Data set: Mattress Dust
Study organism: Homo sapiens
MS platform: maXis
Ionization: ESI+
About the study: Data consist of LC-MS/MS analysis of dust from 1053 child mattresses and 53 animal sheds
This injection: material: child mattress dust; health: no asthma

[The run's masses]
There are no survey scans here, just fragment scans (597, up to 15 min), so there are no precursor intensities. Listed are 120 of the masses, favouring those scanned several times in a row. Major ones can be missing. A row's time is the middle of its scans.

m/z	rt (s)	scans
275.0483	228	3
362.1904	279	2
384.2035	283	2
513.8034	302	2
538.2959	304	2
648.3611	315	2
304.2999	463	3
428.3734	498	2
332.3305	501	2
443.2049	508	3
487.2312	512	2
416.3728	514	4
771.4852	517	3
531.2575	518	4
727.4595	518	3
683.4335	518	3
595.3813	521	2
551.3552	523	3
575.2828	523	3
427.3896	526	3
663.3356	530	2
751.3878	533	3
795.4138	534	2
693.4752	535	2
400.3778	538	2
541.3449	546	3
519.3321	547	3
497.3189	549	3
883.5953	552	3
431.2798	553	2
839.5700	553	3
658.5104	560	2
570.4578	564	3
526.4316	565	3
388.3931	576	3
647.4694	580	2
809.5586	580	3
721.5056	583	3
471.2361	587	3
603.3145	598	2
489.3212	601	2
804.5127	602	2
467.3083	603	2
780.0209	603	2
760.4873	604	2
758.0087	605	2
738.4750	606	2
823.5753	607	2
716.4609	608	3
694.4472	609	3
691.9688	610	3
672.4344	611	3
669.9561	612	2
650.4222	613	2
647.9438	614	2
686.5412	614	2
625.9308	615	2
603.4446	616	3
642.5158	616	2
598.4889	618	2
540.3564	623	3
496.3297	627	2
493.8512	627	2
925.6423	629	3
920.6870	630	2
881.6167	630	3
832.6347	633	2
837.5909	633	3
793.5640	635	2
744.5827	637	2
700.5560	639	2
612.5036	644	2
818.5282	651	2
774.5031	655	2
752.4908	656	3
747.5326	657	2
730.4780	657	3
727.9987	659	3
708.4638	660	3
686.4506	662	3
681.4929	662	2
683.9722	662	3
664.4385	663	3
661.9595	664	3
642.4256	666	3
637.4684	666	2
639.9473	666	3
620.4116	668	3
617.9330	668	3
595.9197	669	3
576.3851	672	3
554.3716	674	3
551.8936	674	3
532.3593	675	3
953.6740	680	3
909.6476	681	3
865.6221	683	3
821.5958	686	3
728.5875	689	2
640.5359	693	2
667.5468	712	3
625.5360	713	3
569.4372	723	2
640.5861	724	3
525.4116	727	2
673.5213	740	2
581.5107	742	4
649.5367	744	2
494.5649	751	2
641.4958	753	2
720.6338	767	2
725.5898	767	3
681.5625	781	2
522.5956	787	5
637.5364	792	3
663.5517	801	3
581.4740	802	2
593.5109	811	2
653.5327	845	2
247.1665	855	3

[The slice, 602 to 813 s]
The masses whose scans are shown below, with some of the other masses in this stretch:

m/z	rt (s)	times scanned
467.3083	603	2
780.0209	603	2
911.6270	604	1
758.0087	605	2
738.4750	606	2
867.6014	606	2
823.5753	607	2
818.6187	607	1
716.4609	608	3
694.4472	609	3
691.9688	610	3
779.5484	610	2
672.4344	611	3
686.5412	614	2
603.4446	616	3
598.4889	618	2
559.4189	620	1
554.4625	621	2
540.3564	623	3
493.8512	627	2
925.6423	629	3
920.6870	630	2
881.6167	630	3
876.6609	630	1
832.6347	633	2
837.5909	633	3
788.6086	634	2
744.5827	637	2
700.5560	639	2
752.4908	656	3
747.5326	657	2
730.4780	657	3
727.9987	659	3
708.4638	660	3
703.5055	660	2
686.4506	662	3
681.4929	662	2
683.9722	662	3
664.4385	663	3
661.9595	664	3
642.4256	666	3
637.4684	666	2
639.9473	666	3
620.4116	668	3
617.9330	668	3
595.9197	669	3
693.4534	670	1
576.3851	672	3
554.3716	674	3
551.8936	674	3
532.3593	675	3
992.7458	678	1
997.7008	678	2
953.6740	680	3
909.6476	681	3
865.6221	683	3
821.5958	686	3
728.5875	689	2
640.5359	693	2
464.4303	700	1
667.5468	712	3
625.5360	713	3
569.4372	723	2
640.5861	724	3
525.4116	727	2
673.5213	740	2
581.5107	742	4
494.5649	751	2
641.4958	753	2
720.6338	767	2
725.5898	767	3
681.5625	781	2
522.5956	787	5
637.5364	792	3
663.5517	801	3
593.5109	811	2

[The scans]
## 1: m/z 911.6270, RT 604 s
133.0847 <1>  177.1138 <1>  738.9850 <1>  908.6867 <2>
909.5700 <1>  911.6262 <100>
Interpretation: Composition C45H92NaO16+; not identified further. This ion alone may not settle the call.

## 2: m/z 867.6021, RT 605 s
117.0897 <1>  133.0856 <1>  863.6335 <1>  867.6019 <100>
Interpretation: Tentatively CCCCCCCCCCCCCCCOCCOCCOCCOCCOCCOCCOCCOCCOCCOCCOCCOCCOCCOCCO or a related isomer (C43H88O15, [M+Na]+). This scan alone may not settle the call. (p = 0.52).
Peak assignments:
  117.0897: C6H13O2+
  867.6019: C43H88NaO15+ precursor

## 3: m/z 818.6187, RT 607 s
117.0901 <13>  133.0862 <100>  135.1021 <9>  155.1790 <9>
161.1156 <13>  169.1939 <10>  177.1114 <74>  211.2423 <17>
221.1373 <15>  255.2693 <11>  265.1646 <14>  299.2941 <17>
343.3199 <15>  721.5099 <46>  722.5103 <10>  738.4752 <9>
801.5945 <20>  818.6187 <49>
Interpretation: Tentatively CCCCCCCCCCCCCCCOCCOCCOCCOCCOCCOCCOCCOCCOCCOCCOCCOCCOCCO or a related isomer (C41H84O14, [M+NH4]+). (p = 0.50). Likely class: Organooxygen compounds.
Peak assignments:
  117.0901: C6H13O2+
  135.1021: C6H15O3+
  155.1790: C11H23+
  161.1156: C8H17O3+
  169.1939: C12H25+
  211.2423: C15H31+
  221.1373: C10H21O5+
  255.2693: C17H35O+
  265.1646: C12H25O6+
  299.2941: C19H39O2+
  343.3199: C21H43O3+
  801.5945: C41H85O14+ (loss of NH3)
  818.6187: C41H88NO14+ precursor
Ranked candidates for C41H84O14 [M+NH4]+:
  CCCCCCCCCCCCCCCOCCOCCOCCOCCOCCOCCOCCOCCOCCOCCOCCOCCOCCO: 0.38
  none of these: 0.62

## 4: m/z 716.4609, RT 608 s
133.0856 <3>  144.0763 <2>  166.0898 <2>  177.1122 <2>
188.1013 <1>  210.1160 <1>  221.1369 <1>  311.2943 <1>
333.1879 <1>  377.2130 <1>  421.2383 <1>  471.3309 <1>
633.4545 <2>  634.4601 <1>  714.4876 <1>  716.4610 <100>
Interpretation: Tentative composition C34H70NO12S+. This scan alone may not settle the call. (p = 0.75).
Peak assignments:
  166.0898: C6H16NO2S+
  210.1160: C8H20NO3S+
  311.2943: C20H39O2+
  421.2383: C20H37O9+
  633.4545: C34H65O10+
  716.4610: C34H70NO12S+ precursor

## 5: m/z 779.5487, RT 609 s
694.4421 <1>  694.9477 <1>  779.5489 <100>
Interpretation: Tentatively CCCCCCCCCCCCCCCOCCOCCOCCOCCOCCOCCOCCOCCOCCOCCOCCOCCO or a related isomer (C39H80O13, [M+Na]+). (p = 0.51) Likely class: Organooxygen compounds. This ion alone may not settle the call.

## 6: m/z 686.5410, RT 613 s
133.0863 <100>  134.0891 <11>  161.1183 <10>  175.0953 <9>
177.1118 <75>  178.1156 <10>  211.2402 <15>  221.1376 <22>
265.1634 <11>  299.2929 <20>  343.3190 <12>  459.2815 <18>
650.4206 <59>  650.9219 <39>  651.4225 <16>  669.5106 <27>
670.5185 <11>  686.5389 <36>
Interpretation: Likely formula C35H72O11 ([M+NH4]+, ion C35H76NO11+). (p = 0.80).
Peak assignments:
  161.1183: C8H17O3+
  175.0953: C8H15O4+
  211.2402: C15H31+
  221.1376: C10H21O5+
  265.1634: C12H25O6+
  299.2929: C19H39O2+
  343.3190: C21H43O3+
  459.2815: C20H43O11+
  669.5106: C35H73O11+ (loss of NH3)
  686.5389: C35H76NO11+ precursor
Ranked candidates for C35H72O11 [M+NH4]+:
  CCCCCCCCCCCCCCCOCCOCCOCCOCCOCCOCCOCCOCCOCCOCCO: 0.45
  none of these: 0.55

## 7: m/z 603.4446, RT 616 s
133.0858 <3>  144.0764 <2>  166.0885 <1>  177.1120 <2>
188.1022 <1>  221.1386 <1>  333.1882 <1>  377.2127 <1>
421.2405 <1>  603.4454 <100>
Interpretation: Likely formula C31H64O9 ([M+Na]+, ion C31H64NaO9+). (p = 0.78).
Peak assignments:
  333.1882: C14H30NaO7+
  377.2127: C16H34NaO8+
  421.2405: C18H38NaO9+
  603.4454: C31H64NaO9+ precursor
Ranked candidates for C31H64O9 [M+Na]+:
  CCCCCCCCCCCCCCCOCCOCCOCCOCCOCCOCCOCCOCCO: 0.28
  CCCCCCCCCCCCCOCCOCCOCCOCCOCCOCCOCCOCCOCC: 0.16
  CCCCCCCCCCCCOCC(C)OCC(C)OCC(C)OCCOCCOCCOCCOCCO: 0.04
  none of these: 0.52

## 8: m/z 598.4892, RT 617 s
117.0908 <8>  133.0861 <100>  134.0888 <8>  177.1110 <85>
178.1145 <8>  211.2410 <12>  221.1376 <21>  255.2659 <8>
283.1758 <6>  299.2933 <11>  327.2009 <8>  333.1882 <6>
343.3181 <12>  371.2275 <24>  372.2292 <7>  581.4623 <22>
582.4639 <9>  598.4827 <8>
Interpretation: Comes out with scan 7, and the two masses fit one molecule, C31H64O9, as [M+Na]+ there and [M+NH4]+ here. Tentatively CCCCCCCCCCCCCCCOCCOCCOCCOCCOCCOCCOCCOCCO or a related isomer (C31H64O9, [M+NH4]+). (p = 0.51). Likely class: Organooxygen compounds.
Peak assignments:
  117.0908: C6H13O2+
  211.2410: C15H31+
  255.2659: C17H35O+
  283.1758: C12H27O7+
  299.2933: C19H39O2+
  327.2009: C14H31O8+
  371.2275: C16H35O9+
  581.4623: C31H65O9+ (loss of NH3)
  598.4827: C31H68NO9+ precursor
Ranked candidates for C31H64O9 [M+NH4]+:
  CCCCCCCCCCCCCCCOCCOCCOCCOCCOCCOCCOCCOCCO: 0.41
  none of these: 0.59

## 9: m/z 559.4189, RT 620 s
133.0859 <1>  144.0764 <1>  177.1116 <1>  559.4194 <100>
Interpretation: Tentative composition C29H60NaO8+. This ion alone may not settle the call. (p = 0.71)

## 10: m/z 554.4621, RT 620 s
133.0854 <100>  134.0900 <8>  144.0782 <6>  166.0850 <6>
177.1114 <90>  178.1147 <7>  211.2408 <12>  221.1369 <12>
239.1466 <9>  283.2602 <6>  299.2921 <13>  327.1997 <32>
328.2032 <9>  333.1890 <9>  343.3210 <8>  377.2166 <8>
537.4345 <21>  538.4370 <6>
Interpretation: Tentatively CCCCCCCCCCCCCCCOCCOCCOCCOCCOCCOCCOCCO or a related isomer (C29H60O8, [M+NH4]+). (p = 0.54). Likely class: Organooxygen compounds.
Peak assignments:
  166.0850: C9H12NO2+
  211.2408: C15H31+
  239.1466: C10H23O6+
  283.2602: C18H35O2+
  299.2921: C19H39O2+
  327.1997: C14H31O8+
  537.4345: C29H61O8+ (loss of NH3)

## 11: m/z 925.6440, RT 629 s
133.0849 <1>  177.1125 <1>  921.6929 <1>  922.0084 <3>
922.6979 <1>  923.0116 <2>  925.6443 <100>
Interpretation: Tentative composition C46H94NaO16+. This ion alone may not settle the call.

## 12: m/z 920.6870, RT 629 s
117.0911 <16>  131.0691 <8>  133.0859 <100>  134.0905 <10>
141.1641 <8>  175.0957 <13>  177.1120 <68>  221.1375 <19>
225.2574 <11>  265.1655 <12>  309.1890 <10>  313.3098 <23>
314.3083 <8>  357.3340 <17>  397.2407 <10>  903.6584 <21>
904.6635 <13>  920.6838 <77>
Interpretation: Likely formula C46H94O16 ([M+NH4]+, ion C46H98NO16+). (p = 0.82).
Peak assignments:
  117.0911: C6H13O2+
  131.0691: C6H11O3+
  141.1641: C10H21+
  175.0957: C8H15O4+
  221.1375: C10H21O5+
  225.2574: C16H33+
  265.1655: C12H25O6+
  309.1890: C14H29O7+
  313.3098: C20H41O2+
  314.3083: C19H40NO2+
  357.3340: C22H45O3+
  903.6584: C46H95O16+ (loss of NH3)
  904.6635: C45H94NO16+ (loss of CH4)
  920.6838: C46H98NO16+ precursor
Ranked candidates for C46H94O16 [M+NH4]+:
  CCCCCCCCCCCCCCCCOCCOCCOCCOCCOCCOCCOCCOCCOCCOCCOCCOCCOCCOCCOCCO: 0.22
  none of these: 0.78

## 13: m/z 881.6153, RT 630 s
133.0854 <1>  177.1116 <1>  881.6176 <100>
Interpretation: Tentatively CCCCCCCCCCCCCCCCOCCOCCOCCOCCOCCOCCOCCOCCOCCOCCOCCOCCOCCOCCO or a related isomer (C44H90O15, [M+Na]+). This ion alone may not settle the call. (p = 0.51)

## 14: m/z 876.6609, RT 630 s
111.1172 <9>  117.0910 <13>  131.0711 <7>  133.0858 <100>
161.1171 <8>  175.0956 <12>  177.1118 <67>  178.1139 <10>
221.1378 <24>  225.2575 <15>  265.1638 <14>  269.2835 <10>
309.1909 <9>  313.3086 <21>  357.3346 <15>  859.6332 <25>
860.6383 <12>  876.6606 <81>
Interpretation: Elutes with scan 13, and together they fit one molecule, C44H90O15, as [M+Na]+ there and [M+NH4]+ here. Tentatively CCCCCCCCCCCCCCCCOCCOCCOCCOCCOCCOCCOCCOCCOCCOCCOCCOCCOCCOCCO or a related isomer (C44H90O15, [M+NH4]+). (p = 0.51).
Peak assignments:
  111.1172: C8H15+
  117.0910: C6H13O2+
  131.0711: C6H11O3+
  161.1171: C8H17O3+
  175.0956: C8H15O4+
  221.1378: C10H21O5+
  225.2575: C16H33+
  265.1638: C12H25O6+
  269.2835: C18H37O+
  309.1909: C14H29O7+
  313.3086: C20H41O2+
  357.3346: C22H45O3+
  859.6332: C44H91O15+ (loss of NH3)
  876.6606: C44H94NO15+ precursor
Ranked candidates for C44H90O15 [M+NH4]+:
  CCCCCCCCCCCCCCCCOCCOCCOCCOCCOCCOCCOCCOCCOCCOCCOCCOCCOCCOCCO: 0.33
  none of these: 0.67

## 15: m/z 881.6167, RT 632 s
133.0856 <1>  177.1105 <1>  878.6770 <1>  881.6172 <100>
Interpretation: Tentatively CCCCCCCCCCCCCCCCOCCOCCOCCOCCOCCOCCOCCOCCOCCOCCOCCOCCOCCOCCO or a related isomer (C44H90O15, [M+Na]+). This ion alone may not settle the call. (p = 0.51)

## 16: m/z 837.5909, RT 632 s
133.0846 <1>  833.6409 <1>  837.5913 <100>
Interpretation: Likely formula C42H86O14 ([M+Na]+, ion C42H86NaO14+). This ion alone may not settle the call. (p = 0.76)

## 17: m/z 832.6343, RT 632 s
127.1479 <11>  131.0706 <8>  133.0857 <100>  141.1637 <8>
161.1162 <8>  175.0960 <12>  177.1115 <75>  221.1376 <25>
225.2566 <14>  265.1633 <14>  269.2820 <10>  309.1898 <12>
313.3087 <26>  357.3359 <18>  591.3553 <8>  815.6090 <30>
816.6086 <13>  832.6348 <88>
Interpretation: Elutes with scan 16, and the two masses fit one molecule, C42H86O14, as [M+Na]+ there and [M+NH4]+ here. The ion is then C42H90NO14+.
Peak assignments:
  127.1479: C9H19+
  131.0706: C6H11O3+
  141.1637: C10H21+
  161.1162: C8H17O3+
  175.0960: C8H15O4+
  221.1376: C10H21O5+
  225.2566: C16H33+
  265.1633: C12H25O6+
  269.2820: C18H37O+
  309.1898: C14H29O7+
  313.3087: C20H41O2+
  357.3359: C22H45O3+
  591.3553: C26H55O14+
  815.6090: C42H87O14+ (loss of NH3)
  816.6086: C41H86NO14+ (loss of CH4)
  832.6348: C42H90NO14+ precursor
Ranked candidates for C42H86O14 [M+NH4]+:
  CCCCCCCCCCCCCCCCOCCOCCOCCOCCOCCOCCOCCOCCOCCOCCOCCOCCOCCO: 0.26
  none of these: 0.74

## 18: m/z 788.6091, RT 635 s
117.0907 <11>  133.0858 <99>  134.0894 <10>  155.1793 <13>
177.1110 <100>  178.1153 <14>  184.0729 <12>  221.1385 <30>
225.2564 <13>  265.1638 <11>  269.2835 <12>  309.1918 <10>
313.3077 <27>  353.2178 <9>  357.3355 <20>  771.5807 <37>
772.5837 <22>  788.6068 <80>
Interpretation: Composition C40H86NO13+; not identified further. (p = 0.99).
Peak assignments:
  117.0907: C6H13O2+
  155.1793: C11H23+
  221.1385: C10H21O5+
  225.2564: C16H33+
  265.1638: C12H25O6+
  269.2835: C18H37O+
  309.1918: C14H29O7+
  313.3077: C20H41O2+
  353.2178: C16H33O8+
  357.3355: C22H45O3+
  771.5807: C40H83O13+ (loss of NH3)
  772.5837: C39H82NO13+ (loss of CH4)
  788.6068: C40H86NO13+ precursor

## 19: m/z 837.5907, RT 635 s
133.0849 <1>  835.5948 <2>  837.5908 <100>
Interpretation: Tentative composition C42H86NaO14+. This ion alone may not settle the call.

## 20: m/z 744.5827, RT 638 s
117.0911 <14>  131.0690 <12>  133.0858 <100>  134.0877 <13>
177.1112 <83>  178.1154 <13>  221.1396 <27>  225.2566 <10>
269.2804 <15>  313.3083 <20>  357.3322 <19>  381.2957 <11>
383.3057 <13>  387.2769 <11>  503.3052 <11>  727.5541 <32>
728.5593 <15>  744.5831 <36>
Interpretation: Likely formula C38H78O12 ([M+NH4]+, ion C38H82NO12+). (p = 0.95).
Peak assignments:
  117.0911: C6H13O2+
  131.0690: C6H11O3+
  221.1396: C10H21O5+
  225.2566: C16H33+
  313.3083: C20H41O2+
  357.3322: C22H45O3+
  381.2957: C23H41O4+
  503.3052: C22H47O12+
  727.5541: C38H79O12+ (loss of NH3)
  744.5831: C38H82NO12+ precursor
Ranked candidates for C38H78O12 [M+NH4]+:
  CCCCCCCCCCCCCCCCOCCOCCOCCOCCOCCOCCOCCOCCOCCOCCOCCO: 0.43
  none of these: 0.57

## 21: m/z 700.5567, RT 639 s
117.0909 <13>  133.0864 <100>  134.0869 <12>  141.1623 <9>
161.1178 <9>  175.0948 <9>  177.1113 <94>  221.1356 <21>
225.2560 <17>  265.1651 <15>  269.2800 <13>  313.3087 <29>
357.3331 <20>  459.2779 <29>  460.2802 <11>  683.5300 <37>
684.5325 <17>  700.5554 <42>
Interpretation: Tentatively CCCCCCCCCCCCCCCCOCCOCCOCCOCCOCCOCCOCCOCCOCCOCCO or a related isomer (C36H74O11, [M+NH4]+). (p = 0.51). Likely class: Organooxygen compounds. This scan alone may not settle the call.
Peak assignments:
  117.0909: C6H13O2+
  141.1623: C10H21+
  161.1178: C8H17O3+
  175.0948: C8H15O4+
  225.2560: C16H33+
  265.1651: C12H25O6+
  313.3087: C20H41O2+
  357.3331: C22H45O3+
  459.2779: C20H43O11+
  683.5300: C36H75O11+ (loss of NH3)
  700.5554: C36H78NO11+ precursor
Ranked candidates for C36H74O11 [M+NH4]+:
  CCCCCCCCCCCCCCCCOCCOCCOCCOCCOCCOCCOCCOCCOCCOCCO: 0.39
  none of these: 0.61

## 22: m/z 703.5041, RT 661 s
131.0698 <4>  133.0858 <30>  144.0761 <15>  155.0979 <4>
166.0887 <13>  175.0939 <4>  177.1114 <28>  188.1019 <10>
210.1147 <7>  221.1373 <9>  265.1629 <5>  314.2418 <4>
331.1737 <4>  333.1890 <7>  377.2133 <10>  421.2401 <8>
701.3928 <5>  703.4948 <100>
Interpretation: Tentative composition C36H72NaO11+. This ion alone may not settle the call. (p = 0.52).
Peak assignments:
  131.0698: C6H11O3+
  221.1373: C10H21O5+
  265.1629: C12H25O6+
  703.4948: C36H72NaO11+ precursor

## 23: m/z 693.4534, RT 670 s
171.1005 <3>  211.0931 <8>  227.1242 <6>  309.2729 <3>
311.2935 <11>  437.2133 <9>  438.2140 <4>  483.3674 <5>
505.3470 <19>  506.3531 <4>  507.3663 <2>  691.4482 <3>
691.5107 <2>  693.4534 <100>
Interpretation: Tentative composition C37H66NaO10+.
Peak assignments:
  211.0931: C9H16NaO4+
  227.1242: C10H20NaO4+
  309.2729: C18H38NaO2+
  311.2935: C20H39O2+
  437.2133: C21H34NaO8+

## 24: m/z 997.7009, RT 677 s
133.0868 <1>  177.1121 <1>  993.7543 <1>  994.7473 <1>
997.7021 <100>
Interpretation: Likely formula C50H102O17 ([M+Na]+, ion C50H102NaO17+). This ion alone may not settle the call. (p = 0.81)

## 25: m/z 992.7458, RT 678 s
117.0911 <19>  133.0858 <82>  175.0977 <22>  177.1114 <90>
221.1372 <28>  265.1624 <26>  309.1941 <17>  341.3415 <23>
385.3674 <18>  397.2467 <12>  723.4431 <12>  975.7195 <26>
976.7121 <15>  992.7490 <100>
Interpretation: Elutes with scan 24, and together they fit one molecule, C50H102O17, as [M+Na]+ there and [M+NH4]+ here. The ion is then C50H106NO17+.
Peak assignments:
  117.0911: C6H13O2+
  175.0977: C8H15O4+
  221.1372: C10H21O5+
  265.1624: C12H25O6+
  341.3415: C22H45O2+
  385.3674: C24H49O3+
  723.4431: C32H67O17+
  975.7195: C50H103O17+ (loss of NH3)
  976.7121: C49H102NO17+ (loss of CH4)
  992.7490: C50H106NO17+ precursor
Ranked candidates for C50H102O17 [M+NH4]+:
  CCCCCCCCCCCCCCCCCCOCCOCCOCCOCCOCCOCCOCCOCCOCCOCCOCCOCCOCCOCCOCCOCCO: 0.26
  CC(C)CCCCCCCCCCCCCCCOCCOCCOCCOCCOCCOCCOCCOCCOCCOCCOCCOCCOCCOCCOCCOCCO: 0.03
  none of these: 0.71

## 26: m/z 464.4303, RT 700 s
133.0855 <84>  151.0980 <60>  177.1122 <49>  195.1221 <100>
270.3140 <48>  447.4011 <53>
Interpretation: Composition C26H58NO5+; not identified further. (p = 1.00). Likely class: Organooxygen compounds.
Peak assignments:
  151.0980: C6H15O4+
  195.1221: C8H19O5+
  270.3140: C18H40N+
  447.4011: C26H55O5+ (loss of NH3)

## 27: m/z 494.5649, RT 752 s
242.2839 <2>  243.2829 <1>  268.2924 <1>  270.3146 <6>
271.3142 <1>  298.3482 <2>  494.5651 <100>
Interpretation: Composition C34H72N+; not identified further. (p = 0.99). Likely class: Organonitrogen compounds.
Peak assignments:
  242.2839: C16H36N+
  270.3146: C18H40N+
  298.3482: C20H44N+
  494.5651: C34H72N+ precursor

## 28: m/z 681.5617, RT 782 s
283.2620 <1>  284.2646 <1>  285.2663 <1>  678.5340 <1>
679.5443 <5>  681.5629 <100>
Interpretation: Reads as inorganic or metal-containing ion. (p = 0.80)

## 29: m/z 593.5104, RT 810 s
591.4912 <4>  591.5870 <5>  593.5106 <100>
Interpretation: Tentative composition C35H70NaO5+. This ion alone may not settle the call.

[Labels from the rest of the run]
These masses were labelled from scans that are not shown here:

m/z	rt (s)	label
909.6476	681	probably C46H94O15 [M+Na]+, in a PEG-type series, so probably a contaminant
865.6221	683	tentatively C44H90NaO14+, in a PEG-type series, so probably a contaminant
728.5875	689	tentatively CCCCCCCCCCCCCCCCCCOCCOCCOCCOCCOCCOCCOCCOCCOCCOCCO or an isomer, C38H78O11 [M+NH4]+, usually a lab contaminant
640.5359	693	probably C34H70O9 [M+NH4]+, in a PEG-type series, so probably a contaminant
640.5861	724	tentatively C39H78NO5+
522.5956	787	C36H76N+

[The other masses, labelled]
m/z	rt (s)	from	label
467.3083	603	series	likely a PEG-type polymer or detergent, one of a series with steps of C2H4O
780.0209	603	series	likely a PEG-type polymer or detergent, one of a series with steps of C2H4O
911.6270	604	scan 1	probably C45H92NaO16+
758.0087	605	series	likely a PEG-type polymer or detergent, one of a series with steps of C2H4O
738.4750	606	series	likely a PEG-type polymer or detergent, one of a series with steps of C2H4O
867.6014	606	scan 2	tentatively CCCCCCCCCCCCCCCOCCOCCOCCOCCOCCOCCOCCOCCOCCOCCOCCOCCOCCOCCO or an isomer, C43H88O15 [M+Na]+, usually a lab contaminant
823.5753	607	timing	probably [M+Na]+ of the molecule that gives 818.6187 (C41H84O14), usually a lab contaminant
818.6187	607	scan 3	tentatively CCCCCCCCCCCCCCCOCCOCCOCCOCCOCCOCCOCCOCCOCCOCCOCCOCCOCCO or an isomer, C41H84O14 [M+NH4]+, usually a lab contaminant
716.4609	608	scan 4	tentatively C34H70NO12S+, in a PEG-type series, so probably a contaminant
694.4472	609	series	likely a PEG-type polymer or detergent, one of a series with steps of C2H4O
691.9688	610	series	likely a PEG-type polymer or detergent, one of a series with steps of C2H4O
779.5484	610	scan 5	tentatively CCCCCCCCCCCCCCCOCCOCCOCCOCCOCCOCCOCCOCCOCCOCCOCCOCCO or an isomer, C39H80O13 [M+Na]+, usually a lab contaminant
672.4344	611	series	likely a PEG-type polymer or detergent, one of a series with steps of C2H4O
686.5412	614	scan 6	probably C35H72O11 [M+NH4]+, in a PEG-type series, so probably a contaminant
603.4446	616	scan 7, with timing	probably [M+Na]+ of the molecule that gives 598.4889 (tentatively CCCCCCCCCCCCCCCOCCOCCOCCOCCOCCOCCOCCOCCO or an isomer), usually a lab contaminant
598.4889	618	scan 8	tentatively CCCCCCCCCCCCCCCOCCOCCOCCOCCOCCOCCOCCOCCO or an isomer, C31H64O9 [M+NH4]+, usually a lab contaminant
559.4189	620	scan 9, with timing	probably [M+Na]+ of the molecule that gives 554.4625 (tentatively CCCCCCCCCCCCCCCOCCOCCOCCOCCOCCOCCOCCO or an isomer), usually a lab contaminant
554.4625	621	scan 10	tentatively CCCCCCCCCCCCCCCOCCOCCOCCOCCOCCOCCOCCO or an isomer, C29H60O8 [M+NH4]+, usually a lab contaminant
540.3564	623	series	likely a PEG-type polymer or detergent, one of a series with steps of C2H4O
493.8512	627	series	likely a PEG-type polymer or detergent, one of a series with steps of C2H4O
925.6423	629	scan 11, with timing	probably [M+Na]+ of the molecule that gives 920.6870 (C46H94O16), in a PEG-type series, so probably a contaminant
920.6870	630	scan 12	probably C46H94O16 [M+NH4]+, in a PEG-type series, so probably a contaminant
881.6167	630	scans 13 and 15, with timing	probably [M+Na]+ of the molecule that gives 876.6609 (C44H90O15), usually a lab contaminant
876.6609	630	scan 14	tentatively CCCCCCCCCCCCCCCCOCCOCCOCCOCCOCCOCCOCCOCCOCCOCCOCCOCCOCCOCCO or an isomer, C44H90O15 [M+NH4]+, usually a lab contaminant
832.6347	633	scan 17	probably C42H86O14 [M+NH4]+, in a PEG-type series, so probably a contaminant
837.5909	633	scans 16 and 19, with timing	probably [M+Na]+ of the molecule that gives 832.6347 (C42H86O14), in a PEG-type series, so probably a contaminant
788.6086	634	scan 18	C40H86NO13+, in a PEG-type series, so probably a contaminant
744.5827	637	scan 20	probably C38H78O12 [M+NH4]+, in a PEG-type series, so probably a contaminant
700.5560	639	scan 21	tentatively CCCCCCCCCCCCCCCCOCCOCCOCCOCCOCCOCCOCCOCCOCCOCCO or an isomer, C36H74O11 [M+NH4]+, usually a lab contaminant
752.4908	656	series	likely a PEG-type polymer or detergent, one of a series with steps of C2H4O
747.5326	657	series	likely a PEG-type polymer or detergent, one of a series with steps of C2H4O
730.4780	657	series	likely a PEG-type polymer or detergent, one of a series with steps of C2H4O
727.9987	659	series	likely a PEG-type polymer or detergent, one of a series with steps of C2H4O
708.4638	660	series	likely a PEG-type polymer or detergent, one of a series with steps of C2H4O
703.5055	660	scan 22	tentatively C36H72NaO11+, in a PEG-type series, so probably a contaminant
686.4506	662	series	likely a PEG-type polymer or detergent, one of a series with steps of C2H4O
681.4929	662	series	likely a PEG-type polymer or detergent, one of a series with steps of C2H4O
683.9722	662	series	likely a PEG-type polymer or detergent, one of a series with steps of C2H4O
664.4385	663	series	likely a PEG-type polymer or detergent, one of a series with steps of C2H4O
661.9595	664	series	likely a PEG-type polymer or detergent, one of a series with steps of C2H4O
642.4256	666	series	likely a PEG-type polymer or detergent, one of a series with steps of C2H4O
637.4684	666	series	likely a PEG-type polymer or detergent, one of a series with steps of C2H4O
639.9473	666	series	likely a PEG-type polymer or detergent, one of a series with steps of C2H4O
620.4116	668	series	likely a PEG-type polymer or detergent, one of a series with steps of C2H4O
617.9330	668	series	likely a PEG-type polymer or detergent, one of a series with steps of C2H4O
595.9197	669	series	likely a PEG-type polymer or detergent, one of a series with steps of C2H4O
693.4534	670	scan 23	tentatively C37H66NaO10+
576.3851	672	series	likely a PEG-type polymer or detergent, one of a series with steps of C2H4O
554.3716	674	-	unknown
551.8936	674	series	likely a PEG-type polymer or detergent, one of a series with steps of C2H4O
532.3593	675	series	likely a PEG-type polymer or detergent, one of a series with steps of C2H4O
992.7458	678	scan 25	probably C50H102O17 [M+NH4]+
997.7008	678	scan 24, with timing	probably [M+Na]+ of the molecule that gives 992.7458 (C50H102O17)
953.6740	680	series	likely a PEG-type polymer or detergent, one of a series with steps of C2H4O
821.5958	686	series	likely a PEG-type polymer or detergent, one of a series with steps of C2H4O
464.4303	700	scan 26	C26H58NO5+
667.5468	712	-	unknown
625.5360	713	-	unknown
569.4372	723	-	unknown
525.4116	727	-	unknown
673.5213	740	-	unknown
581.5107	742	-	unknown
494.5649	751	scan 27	C34H72N+
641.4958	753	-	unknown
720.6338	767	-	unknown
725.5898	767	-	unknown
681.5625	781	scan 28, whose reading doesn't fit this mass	unknown
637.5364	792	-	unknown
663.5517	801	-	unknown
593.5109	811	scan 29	tentatively C35H70NaO5+

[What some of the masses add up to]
- At 607 s, 2 masses probably come from one molecule, tentatively CCCCCCCCCCCCCCCOCCOCCOCCOCCOCCOCCOCCOCCOCCOCCOCCOCCOCCO or an isomer (C41H84O14), usually a lab contaminant: 818.6187 [M+NH4]+ and 823.5753 [M+Na]+.
- At 618 s, 2 masses probably come from one molecule, tentatively CCCCCCCCCCCCCCCOCCOCCOCCOCCOCCOCCOCCOCCO or an isomer (C31H64O9), usually a lab contaminant: 598.4889 [M+NH4]+ and 603.4446 [M+Na]+.
- At 621 s, 2 masses probably come from one molecule, tentatively CCCCCCCCCCCCCCCOCCOCCOCCOCCOCCOCCOCCO or an isomer (C29H60O8), usually a lab contaminant: 554.4625 [M+NH4]+ and 559.4189 [M+Na]+.
- At 630 s, 2 masses probably come from one molecule, C46H94O16, in a PEG-type series, so probably a contaminant: 920.6870 [M+NH4]+ and 925.6423 [M+Na]+.
- At 630 s, 2 masses probably come from one molecule, tentatively CCCCCCCCCCCCCCCCOCCOCCOCCOCCOCCOCCOCCOCCOCCOCCOCCOCCOCCOCCO or an isomer (C44H90O15), usually a lab contaminant: 876.6609 [M+NH4]+ and 881.6167 [M+Na]+.
- At 633 s, 2 masses probably come from one molecule, C42H86O14, in a PEG-type series, so probably a contaminant: 832.6347 [M+NH4]+ and 837.5909 [M+Na]+.
- At 678 s, 2 masses probably come from one molecule, C50H102O17: 992.7458 [M+NH4]+ and 997.7008 [M+Na]+.